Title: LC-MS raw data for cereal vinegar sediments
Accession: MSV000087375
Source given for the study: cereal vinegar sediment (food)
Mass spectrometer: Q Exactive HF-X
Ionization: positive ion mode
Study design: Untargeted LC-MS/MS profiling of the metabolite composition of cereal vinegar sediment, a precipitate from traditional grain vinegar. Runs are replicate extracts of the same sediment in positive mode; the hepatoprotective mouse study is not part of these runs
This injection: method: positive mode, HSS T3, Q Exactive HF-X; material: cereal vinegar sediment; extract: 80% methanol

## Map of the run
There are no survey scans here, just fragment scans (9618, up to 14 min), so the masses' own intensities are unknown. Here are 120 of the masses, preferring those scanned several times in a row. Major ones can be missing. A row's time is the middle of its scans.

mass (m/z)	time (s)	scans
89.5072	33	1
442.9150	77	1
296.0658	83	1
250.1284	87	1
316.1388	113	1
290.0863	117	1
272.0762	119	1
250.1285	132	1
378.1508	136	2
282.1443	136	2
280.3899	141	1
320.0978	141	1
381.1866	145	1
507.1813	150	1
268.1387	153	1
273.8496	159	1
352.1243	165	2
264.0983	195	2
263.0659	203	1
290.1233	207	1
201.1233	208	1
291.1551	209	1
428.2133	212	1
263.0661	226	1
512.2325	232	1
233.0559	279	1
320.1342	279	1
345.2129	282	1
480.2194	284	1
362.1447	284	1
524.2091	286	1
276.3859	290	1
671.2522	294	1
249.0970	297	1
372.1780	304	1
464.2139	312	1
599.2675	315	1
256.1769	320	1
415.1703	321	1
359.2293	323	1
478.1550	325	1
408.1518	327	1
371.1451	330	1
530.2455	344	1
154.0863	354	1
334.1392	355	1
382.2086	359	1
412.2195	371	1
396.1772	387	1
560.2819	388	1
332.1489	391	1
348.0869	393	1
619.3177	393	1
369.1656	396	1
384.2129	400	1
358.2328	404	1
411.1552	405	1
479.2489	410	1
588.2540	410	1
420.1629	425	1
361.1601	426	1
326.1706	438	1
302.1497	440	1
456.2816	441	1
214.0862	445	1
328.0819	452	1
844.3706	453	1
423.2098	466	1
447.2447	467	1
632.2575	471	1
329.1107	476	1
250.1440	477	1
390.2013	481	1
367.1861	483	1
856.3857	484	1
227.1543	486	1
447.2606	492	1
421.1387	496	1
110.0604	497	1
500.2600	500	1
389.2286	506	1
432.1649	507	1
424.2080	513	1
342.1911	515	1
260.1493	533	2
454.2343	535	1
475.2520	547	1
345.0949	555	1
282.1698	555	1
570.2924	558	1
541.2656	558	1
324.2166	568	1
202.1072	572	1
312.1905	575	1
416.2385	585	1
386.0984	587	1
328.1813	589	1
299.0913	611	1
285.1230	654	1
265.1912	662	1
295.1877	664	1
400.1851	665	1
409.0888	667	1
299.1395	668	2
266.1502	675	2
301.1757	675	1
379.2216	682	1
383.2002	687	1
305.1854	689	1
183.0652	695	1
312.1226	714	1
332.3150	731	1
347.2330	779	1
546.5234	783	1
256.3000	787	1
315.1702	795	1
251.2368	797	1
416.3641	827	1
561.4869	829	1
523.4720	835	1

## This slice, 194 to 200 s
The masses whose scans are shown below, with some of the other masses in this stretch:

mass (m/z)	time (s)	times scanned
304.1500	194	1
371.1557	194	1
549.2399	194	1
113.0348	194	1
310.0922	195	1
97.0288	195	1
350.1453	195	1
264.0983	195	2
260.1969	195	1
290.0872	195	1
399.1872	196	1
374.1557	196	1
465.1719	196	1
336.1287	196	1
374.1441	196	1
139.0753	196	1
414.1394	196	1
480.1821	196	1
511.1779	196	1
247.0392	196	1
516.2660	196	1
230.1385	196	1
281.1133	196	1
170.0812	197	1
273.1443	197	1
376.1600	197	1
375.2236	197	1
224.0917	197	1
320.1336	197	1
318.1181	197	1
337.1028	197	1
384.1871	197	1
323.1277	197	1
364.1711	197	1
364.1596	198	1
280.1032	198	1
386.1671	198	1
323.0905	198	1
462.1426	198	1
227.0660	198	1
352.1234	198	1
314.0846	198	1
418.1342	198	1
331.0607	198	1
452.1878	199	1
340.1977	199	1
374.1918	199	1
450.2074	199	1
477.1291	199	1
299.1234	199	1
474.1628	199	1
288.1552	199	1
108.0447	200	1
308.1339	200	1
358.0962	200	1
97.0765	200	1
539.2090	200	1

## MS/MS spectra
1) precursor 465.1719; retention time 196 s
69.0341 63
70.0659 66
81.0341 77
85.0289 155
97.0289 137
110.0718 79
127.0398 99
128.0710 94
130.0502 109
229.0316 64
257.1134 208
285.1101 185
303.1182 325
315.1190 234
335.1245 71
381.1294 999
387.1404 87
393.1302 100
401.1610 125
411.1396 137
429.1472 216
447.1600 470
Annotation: Neutral losses: C6H12O6 to 285.1101. Small ions: 130.0502 C5H8NO3+, 128.0710 C6H10NO2+, 127.0398 C6H7O3+, 110.0718 C5H8N3+, 97.0289 C5H5O2+, 85.0289 C4H5O2+, 81.0341 C5H5O+, 70.0659 C4H8N+, 69.0341 C4H5O+. No confident formula. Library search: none.

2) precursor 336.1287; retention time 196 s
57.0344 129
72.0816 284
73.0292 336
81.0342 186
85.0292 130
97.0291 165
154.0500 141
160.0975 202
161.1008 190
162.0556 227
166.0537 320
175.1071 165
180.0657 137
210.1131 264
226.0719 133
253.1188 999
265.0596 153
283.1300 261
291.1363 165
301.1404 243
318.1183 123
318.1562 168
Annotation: Neutral losses: C6H8O6 to 160.0975. Small ions: 160.0975 C7H14NO3+, 97.0291 C5H5O2+, 85.0292 C4H5O2+, 81.0342 C5H5O+, 73.0292 C3H5O2+, 72.0816 C4H10N+, 57.0344 C3H5O+. No confident formula. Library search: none.

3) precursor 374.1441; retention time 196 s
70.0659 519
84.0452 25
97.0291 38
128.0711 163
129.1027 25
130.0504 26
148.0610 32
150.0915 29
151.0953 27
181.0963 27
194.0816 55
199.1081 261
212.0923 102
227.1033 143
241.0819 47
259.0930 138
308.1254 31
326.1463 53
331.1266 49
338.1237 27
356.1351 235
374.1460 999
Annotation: Neutral losses: H2O to 356.1351, C6H10O5 to 212.0923, C6H12O6 to 194.0816. Small ions: 148.0610 C5H10NO4+, 130.0504 C5H8NO3+, 128.0711 C6H10NO2+, 97.0291 C5H5O2+, 70.0659 C4H8N+. Possible markers: 70.0659 (proline immonium). No confident formula. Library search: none.

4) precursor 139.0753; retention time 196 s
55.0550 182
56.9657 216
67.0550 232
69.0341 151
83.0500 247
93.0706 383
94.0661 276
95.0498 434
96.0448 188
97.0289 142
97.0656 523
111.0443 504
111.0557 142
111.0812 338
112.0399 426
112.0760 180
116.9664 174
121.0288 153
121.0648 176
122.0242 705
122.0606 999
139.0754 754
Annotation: The ion is C8H11O2+.

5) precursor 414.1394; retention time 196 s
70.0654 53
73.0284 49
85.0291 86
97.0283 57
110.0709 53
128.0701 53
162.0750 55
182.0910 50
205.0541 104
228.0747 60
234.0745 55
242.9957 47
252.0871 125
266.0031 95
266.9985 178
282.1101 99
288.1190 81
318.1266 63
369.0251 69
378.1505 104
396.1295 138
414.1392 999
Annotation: Neutral losses: C6H10O5 to 252.0871. Small ions: 85.0291 C4H5O2+, 73.0284 C3H5O2+, 70.0654 C4H8N+. Possible markers: 70.0654 (proline immonium). No confident formula. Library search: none.

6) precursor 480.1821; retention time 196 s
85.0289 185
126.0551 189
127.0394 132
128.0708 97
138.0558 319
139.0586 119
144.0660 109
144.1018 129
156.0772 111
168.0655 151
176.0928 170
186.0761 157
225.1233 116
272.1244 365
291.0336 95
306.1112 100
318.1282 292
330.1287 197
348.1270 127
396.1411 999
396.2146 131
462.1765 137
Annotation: Ion formula probably C18H30N3O12+.
Fragment ions:
  m/z 85.0289 C4H5O2+
  m/z 126.0551 C6H8NO2+
  m/z 127.0394 C6H7O3+
  m/z 128.0708 C6H10NO2+
  m/z 138.0558 C7H8NO2+
  m/z 144.0660 C6H10NO3+
  m/z 144.1018 C7H14NO2+
  m/z 156.0772 C6H10N3O2+
  m/z 168.0655 C8H10NO3+
  m/z 176.0928 C7H14NO4+
  m/z 186.0761 C8H12NO4+
  m/z 272.1244 C11H18N3O5+
  m/z 306.1112 C16H18O6+•
  m/z 348.1270 C9H22N3O11+
  m/z 396.1411 C17H22N3O8+

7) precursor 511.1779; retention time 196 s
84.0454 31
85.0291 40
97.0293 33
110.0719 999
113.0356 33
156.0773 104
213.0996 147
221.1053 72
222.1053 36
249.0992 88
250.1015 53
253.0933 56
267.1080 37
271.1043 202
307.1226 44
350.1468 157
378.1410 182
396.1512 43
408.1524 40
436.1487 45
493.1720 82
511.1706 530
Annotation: Small ions: 156.0773 C6H10N3O2+, 110.0719 C5H8N3+. Possible markers: 110.0719 (histidine immonium). No confident formula. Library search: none.

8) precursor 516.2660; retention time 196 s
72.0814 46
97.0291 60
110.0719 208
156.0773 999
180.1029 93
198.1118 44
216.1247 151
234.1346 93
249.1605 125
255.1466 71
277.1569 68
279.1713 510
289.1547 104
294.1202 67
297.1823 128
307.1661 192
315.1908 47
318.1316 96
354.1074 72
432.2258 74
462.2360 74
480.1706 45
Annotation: Small ions: 156.0773 C6H10N3O2+, 110.0719 C5H8N3+, 97.0291 C5H5O2+. Possible markers: 110.0719 (histidine immonium). No confident formula. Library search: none.

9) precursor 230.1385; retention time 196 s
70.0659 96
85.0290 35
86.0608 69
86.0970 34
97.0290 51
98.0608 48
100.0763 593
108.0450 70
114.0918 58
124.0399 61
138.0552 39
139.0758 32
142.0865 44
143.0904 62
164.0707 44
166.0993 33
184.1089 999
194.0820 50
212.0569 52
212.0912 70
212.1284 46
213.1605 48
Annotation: The ion is C11H20NO4+.

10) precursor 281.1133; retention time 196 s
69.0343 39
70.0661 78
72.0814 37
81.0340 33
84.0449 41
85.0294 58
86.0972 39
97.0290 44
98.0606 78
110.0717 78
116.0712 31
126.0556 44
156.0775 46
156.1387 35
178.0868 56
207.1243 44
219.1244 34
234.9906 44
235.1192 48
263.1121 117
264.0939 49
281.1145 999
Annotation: Ion formula probably C13H17N2O5+. This scan alone may not settle the call.
Fragment ions:
  m/z 69.0343 C4H5O+
  m/z 70.0661 C4H8N+
  m/z 72.0814 C4H10N+
  m/z 81.0340 C5H5O+
  m/z 84.0449 C4H6NO+
  m/z 85.0294 C4H5O2+
  m/z 86.0972 C5H12N+
  m/z 97.0290 C5H5O2+
  m/z 98.0606 C5H8NO+
  m/z 116.0712 C5H10NO2+
  m/z 126.0556 C6H8NO2+
  m/z 178.0868 C10H12NO2+
  m/z 281.1145 C13H17N2O5+ (precursor)

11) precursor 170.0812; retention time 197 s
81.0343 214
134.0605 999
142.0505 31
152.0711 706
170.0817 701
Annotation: The ion is C8H12NO3+. Likely class: Pyridines and derivatives.
Fragment ions:
  m/z 81.0343 C5H5O+ (loss of C3H7NO2)
  m/z 134.0605 C8H8NO+ (loss of 2 H2O)
  m/z 152.0711 C8H10NO2+ (loss of H2O)
  m/z 170.0817 C8H12NO3+ (precursor)

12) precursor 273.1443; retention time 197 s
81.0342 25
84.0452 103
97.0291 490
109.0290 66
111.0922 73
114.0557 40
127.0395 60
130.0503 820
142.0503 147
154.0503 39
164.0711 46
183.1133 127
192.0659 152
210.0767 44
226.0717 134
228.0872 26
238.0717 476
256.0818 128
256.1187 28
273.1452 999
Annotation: The ion is C12H21N2O5+. Another ion of the same compound would help confirm this.
Fragment ions:
  m/z 84.0452 C4H6NO+
  m/z 97.0291 C5H5O2+
  m/z 109.0290 C6H5O2+
  m/z 111.0922 C6H11N2+
  m/z 114.0557 C5H8NO2+
  m/z 127.0395 C6H7O3+
  m/z 130.0503 C5H8NO3+
  m/z 142.0503 C6H8NO3+
  m/z 154.0503 C7H8NO3+
  m/z 164.0711 C9H10NO2+
  m/z 183.1133 C9H15N2O2+ (loss of C3H6O3)
  m/z 192.0659 C10H10NO3+
  m/z 210.0767 C10H12NO4+
  m/z 273.1452 C12H21N2O5+ (precursor)

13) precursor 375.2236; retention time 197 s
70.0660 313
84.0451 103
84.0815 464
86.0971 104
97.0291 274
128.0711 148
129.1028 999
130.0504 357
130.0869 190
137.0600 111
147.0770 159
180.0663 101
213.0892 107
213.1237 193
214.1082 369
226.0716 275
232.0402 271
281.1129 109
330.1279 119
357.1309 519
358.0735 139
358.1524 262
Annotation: Ion formula probably C16H31N4O6+. This spectrum alone may not be enough to confirm it.
Fragment ions:
  m/z 70.0660 C4H8N+
  m/z 84.0451 C4H6NO+
  m/z 84.0815 C5H10N+
  m/z 86.0971 C5H12N+
  m/z 97.0291 C5H5O2+
  m/z 128.0711 C6H10NO2+
  m/z 129.1028 C6H13N2O+
  m/z 130.0504 C5H8NO3+
  m/z 130.0869 C6H12NO2+
  m/z 137.0600 C8H9O2+
  m/z 147.0770 C5H11N2O3+
  m/z 180.0663 C9H10NO3+
  m/z 213.1237 C10H17N2O3+
  m/z 214.1082 C10H16NO4+

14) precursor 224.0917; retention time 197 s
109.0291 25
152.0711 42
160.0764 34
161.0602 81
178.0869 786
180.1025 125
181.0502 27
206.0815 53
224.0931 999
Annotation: The ion is C11H14NO4+.
Fragment ions:
  m/z 152.0711 C8H10NO2+ (loss of C3H4O2)
  m/z 160.0764 C10H10NO+ (loss of CH2O2 + H2O)
  m/z 161.0602 C10H9O2+ (loss of CH5NO2)
  m/z 178.0869 C10H12NO2+ (loss of CH2O2)
  m/z 180.1025 C10H14NO2+ (loss of CO2)
  m/z 206.0815 C11H12NO3+ (loss of H2O)
  m/z 224.0931 C11H14NO4+ (precursor)

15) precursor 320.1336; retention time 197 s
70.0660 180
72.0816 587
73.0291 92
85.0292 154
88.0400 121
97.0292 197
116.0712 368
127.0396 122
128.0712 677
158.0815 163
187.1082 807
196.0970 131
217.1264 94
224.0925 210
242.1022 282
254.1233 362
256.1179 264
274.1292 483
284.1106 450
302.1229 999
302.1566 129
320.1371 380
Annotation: Likely formula C13H21NO8 ([M+H]+, ion C13H22NO8+). Likely class: Carboxylic acids and derivatives.
Fragment ions:
  m/z 70.0660 C4H8N+
  m/z 72.0816 C4H10N+
  m/z 73.0291 C3H5O2+
  m/z 85.0292 C4H5O2+
  m/z 88.0400 C3H6NO2+
  m/z 97.0292 C5H5O2+
  m/z 116.0712 C5H10NO2+
  m/z 127.0396 C6H7O3+
  m/z 128.0712 C6H10NO2+
  m/z 158.0815 C7H12NO3+
  m/z 196.0970 C10H14NO3+
  m/z 224.0925 C11H14NO4+
  m/z 274.1292 C12H20NO6+ (loss of CH2O2)
  m/z 320.1371 C13H22NO8+ (precursor)

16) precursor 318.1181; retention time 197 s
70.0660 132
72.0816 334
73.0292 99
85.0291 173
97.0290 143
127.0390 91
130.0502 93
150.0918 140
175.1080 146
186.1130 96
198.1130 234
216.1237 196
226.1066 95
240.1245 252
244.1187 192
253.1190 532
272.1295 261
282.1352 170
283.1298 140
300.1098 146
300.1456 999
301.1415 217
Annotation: Ion formula probably C13H20NO8+.

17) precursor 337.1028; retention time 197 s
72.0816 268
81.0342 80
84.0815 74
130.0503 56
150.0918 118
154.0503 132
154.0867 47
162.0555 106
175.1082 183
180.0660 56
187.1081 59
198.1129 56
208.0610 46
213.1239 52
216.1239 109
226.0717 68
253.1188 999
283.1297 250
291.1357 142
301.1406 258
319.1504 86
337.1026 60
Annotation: Ranked ion formulas (unconfirmed): C15H17N2O7+ 0.86. If right, neutral C15H16N2O7, [M+H]+. Under C15H17N2O7+: assigned product ions: 253.1188 C12H17N2O4+, 226.0717 C10H12NO5+, 208.0610 C10H10NO4+, 180.0660 C9H10NO3+, 162.0555 C9H8NO2+, 154.0867 C8H12NO2+, 154.0503 C7H8NO3+, 150.0918 C9H12NO+, 130.0503 C5H8NO3+, 84.0815 C5H10N+, 81.0342 C5H5O+, 72.0816 C4H10N+. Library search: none.

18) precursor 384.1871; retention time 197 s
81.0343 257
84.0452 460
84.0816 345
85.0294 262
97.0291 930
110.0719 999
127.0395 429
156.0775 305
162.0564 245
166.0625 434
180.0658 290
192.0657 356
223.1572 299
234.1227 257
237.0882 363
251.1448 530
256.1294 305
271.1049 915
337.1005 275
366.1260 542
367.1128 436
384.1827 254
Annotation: Ion formula probably C16H26N5O6+.
Fragment ions:
  m/z 81.0343 C5H5O+
  m/z 84.0452 C4H6NO+
  m/z 84.0816 C5H10N+
  m/z 85.0294 C4H5O2+
  m/z 97.0291 C5H5O2+
  m/z 110.0719 C5H8N3+
  m/z 127.0395 C6H7O3+
  m/z 156.0775 C6H10N3O2+
  m/z 162.0564 C9H8NO2+
  m/z 166.0625 C7H8N3O2+
  m/z 180.0658 C9H10NO3+
  m/z 192.0657 C10H10NO3+
  m/z 223.1572 C11H19N4O+
  m/z 237.0882 C11H13N2O4+
  m/z 256.1294 C11H18N3O4+
  m/z 271.1049 C10H15N4O5+

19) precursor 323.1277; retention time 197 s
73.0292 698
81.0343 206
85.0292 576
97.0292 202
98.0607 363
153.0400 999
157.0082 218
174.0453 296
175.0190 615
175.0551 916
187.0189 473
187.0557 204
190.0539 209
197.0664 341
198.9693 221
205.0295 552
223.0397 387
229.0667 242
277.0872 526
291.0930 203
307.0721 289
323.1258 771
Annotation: Neutral losses: C2H6O to 277.0872. Small ions: 98.0607 C5H8NO+, 97.0292 C5H5O2+, 85.0292 C4H5O2+, 81.0343 C5H5O+, 73.0292 C3H5O2+. No confident formula. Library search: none.

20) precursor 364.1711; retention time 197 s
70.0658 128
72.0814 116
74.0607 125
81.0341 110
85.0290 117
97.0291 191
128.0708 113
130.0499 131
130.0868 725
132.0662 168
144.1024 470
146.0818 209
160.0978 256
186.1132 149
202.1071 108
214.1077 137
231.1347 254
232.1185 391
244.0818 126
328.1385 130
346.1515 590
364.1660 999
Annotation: Small ions: 160.0978 C7H14NO3+, 146.0818 C6H12NO3+, 144.1024 C7H14NO2+, 132.0662 C5H10NO3+, 130.0868 C6H12NO2+, 130.0499 C5H8NO3+, 97.0291 C5H5O2+, 85.0290 C4H5O2+, 81.0341 C5H5O+, 74.0607 C3H8NO+, 72.0814 C4H10N+, 70.0658 C4H8N+. Possible markers: 70.0658 (proline immonium). No confident formula. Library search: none.

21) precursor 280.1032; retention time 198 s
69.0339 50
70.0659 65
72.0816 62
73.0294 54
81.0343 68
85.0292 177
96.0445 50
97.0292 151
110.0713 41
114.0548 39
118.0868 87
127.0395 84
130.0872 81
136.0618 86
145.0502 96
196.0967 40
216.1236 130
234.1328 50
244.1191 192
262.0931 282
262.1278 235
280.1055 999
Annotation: Ion formula probably C10H18NO8+. Another ion of the same compound would help confirm this.
Fragment ions:
  m/z 69.0339 C4H5O+
  m/z 70.0659 C4H8N+
  m/z 72.0816 C4H10N+
  m/z 73.0294 C3H5O2+
  m/z 81.0343 C5H5O+
  m/z 85.0292 C4H5O2+
  m/z 96.0445 C5H6NO+
  m/z 97.0292 C5H5O2+
  m/z 114.0548 C5H8NO2+
  m/z 118.0868 C5H12NO2+
  m/z 127.0395 C6H7O3+
  m/z 130.0872 C6H12NO2+
  m/z 136.0618 C4H10NO4+
  m/z 145.0502 C6H9O4+
  m/z 262.0931 C10H16NO7+ (loss of H2O)
  m/z 280.1055 C10H18NO8+ (precursor)

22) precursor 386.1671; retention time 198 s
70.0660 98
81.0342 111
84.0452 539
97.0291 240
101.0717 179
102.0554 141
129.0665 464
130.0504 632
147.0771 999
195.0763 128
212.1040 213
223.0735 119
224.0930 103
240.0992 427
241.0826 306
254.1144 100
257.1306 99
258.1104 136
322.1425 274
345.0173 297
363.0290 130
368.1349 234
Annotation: Likely formula C15H23N5O7 ([M+H]+, ion C15H24N5O7+).
Fragment ions:
  m/z 70.0660 C4H8N+
  m/z 81.0342 C5H5O+
  m/z 84.0452 C4H6NO+
  m/z 97.0291 C5H5O2+
  m/z 101.0717 C4H9N2O+
  m/z 102.0554 C4H8NO2+
  m/z 129.0665 C5H9N2O2+
  m/z 130.0504 C5H8NO3+
  m/z 147.0771 C5H11N2O3+
  m/z 195.0763 C7H9N5O2+•
  m/z 212.1040 C9H14N3O3+
  m/z 224.0930 C11H14NO4+
  m/z 240.0992 C10H14N3O4+
  m/z 241.0826 C10H13N2O5+
  m/z 254.1144 C11H16N3O4+
  m/z 258.1104 C10H16N3O5+
  m/z 368.1349 C15H20N4O7+•

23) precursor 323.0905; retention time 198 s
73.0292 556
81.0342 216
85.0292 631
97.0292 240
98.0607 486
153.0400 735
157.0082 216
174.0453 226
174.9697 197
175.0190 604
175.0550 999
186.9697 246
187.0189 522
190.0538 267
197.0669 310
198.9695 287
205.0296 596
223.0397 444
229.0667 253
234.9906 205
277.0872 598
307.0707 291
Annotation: Reads as metal adduct ion.

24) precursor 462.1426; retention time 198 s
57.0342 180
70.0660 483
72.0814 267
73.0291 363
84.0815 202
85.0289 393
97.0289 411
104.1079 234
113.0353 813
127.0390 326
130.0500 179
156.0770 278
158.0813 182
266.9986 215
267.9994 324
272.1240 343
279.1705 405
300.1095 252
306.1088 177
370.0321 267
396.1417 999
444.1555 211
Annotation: Small ions: 156.0770 C6H10N3O2+, 130.0500 C5H8NO3+, 113.0353 C4H5N2O2+, 104.1079 C5H14NO+, 97.0289 C5H5O2+, 85.0289 C4H5O2+, 84.0815 C5H10N+, 73.0291 C3H5O2+, 72.0814 C4H10N+, 70.0660 C4H8N+, 57.0342 C3H5O+. Possible markers: 104.1079 (choline), 84.0815 (lysine or pipecolate immonium), 70.0660 (proline immonium). No confident formula. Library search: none.

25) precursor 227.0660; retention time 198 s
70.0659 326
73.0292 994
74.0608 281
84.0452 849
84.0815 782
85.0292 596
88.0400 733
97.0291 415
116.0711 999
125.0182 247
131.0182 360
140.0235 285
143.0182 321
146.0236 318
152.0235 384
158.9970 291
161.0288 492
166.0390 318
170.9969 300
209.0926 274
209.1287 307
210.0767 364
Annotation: Ion formula probably C9H11N2O5+.

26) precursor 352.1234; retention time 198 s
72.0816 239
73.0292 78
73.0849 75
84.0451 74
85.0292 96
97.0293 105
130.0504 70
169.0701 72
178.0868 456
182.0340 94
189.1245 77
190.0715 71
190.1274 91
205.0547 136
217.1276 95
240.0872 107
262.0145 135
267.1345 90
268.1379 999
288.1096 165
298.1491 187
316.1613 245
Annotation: Ion formula probably C13H22NO10+.

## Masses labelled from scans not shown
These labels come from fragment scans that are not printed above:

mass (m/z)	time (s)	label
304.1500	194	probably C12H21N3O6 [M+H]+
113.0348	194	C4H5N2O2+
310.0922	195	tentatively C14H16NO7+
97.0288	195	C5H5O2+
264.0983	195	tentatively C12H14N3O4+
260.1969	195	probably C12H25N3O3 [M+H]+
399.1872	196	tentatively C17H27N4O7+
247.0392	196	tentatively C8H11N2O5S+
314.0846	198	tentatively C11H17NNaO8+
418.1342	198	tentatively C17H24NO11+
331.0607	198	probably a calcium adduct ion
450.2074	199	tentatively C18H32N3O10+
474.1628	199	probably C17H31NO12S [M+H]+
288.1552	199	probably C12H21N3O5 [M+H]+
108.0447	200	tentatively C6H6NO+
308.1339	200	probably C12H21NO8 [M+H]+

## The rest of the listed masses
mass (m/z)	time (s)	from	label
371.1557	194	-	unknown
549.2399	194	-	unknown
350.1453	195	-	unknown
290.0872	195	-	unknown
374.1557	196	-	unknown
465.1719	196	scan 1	unknown
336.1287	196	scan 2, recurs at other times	unknown (perhaps background, or a peak's tail)
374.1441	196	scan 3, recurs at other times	unknown (perhaps background, or a peak's tail)
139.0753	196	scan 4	probably C8H11O2+
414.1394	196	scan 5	unknown
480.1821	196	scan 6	tentatively C18H30N3O12+
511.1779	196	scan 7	unknown
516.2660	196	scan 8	unknown
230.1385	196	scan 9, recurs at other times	probably C11H20NO4+ (perhaps background, or a peak's tail)
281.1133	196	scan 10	tentatively C13H17N2O5+
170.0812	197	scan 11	C8H12NO3+
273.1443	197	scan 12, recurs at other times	probably C12H21N2O5+ (perhaps background, or a peak's tail)
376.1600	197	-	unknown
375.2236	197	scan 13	tentatively C16H31N4O6+
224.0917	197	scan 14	C11H14NO4+
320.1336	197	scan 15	probably C13H21NO8 [M+H]+
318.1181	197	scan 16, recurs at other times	tentatively C13H20NO8+ (perhaps background, or a peak's tail)
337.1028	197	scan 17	unknown
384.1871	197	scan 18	tentatively C16H26N5O6+
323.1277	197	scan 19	unknown
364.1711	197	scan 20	unknown
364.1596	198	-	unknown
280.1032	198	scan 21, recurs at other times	tentatively C10H18NO8+ (perhaps background, or a peak's tail)
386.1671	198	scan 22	probably C15H23N5O7 [M+H]+
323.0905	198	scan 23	probably a metal adduct ion
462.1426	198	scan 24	unknown
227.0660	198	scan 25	tentatively C9H11N2O5+
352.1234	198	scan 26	tentatively C13H22NO10+
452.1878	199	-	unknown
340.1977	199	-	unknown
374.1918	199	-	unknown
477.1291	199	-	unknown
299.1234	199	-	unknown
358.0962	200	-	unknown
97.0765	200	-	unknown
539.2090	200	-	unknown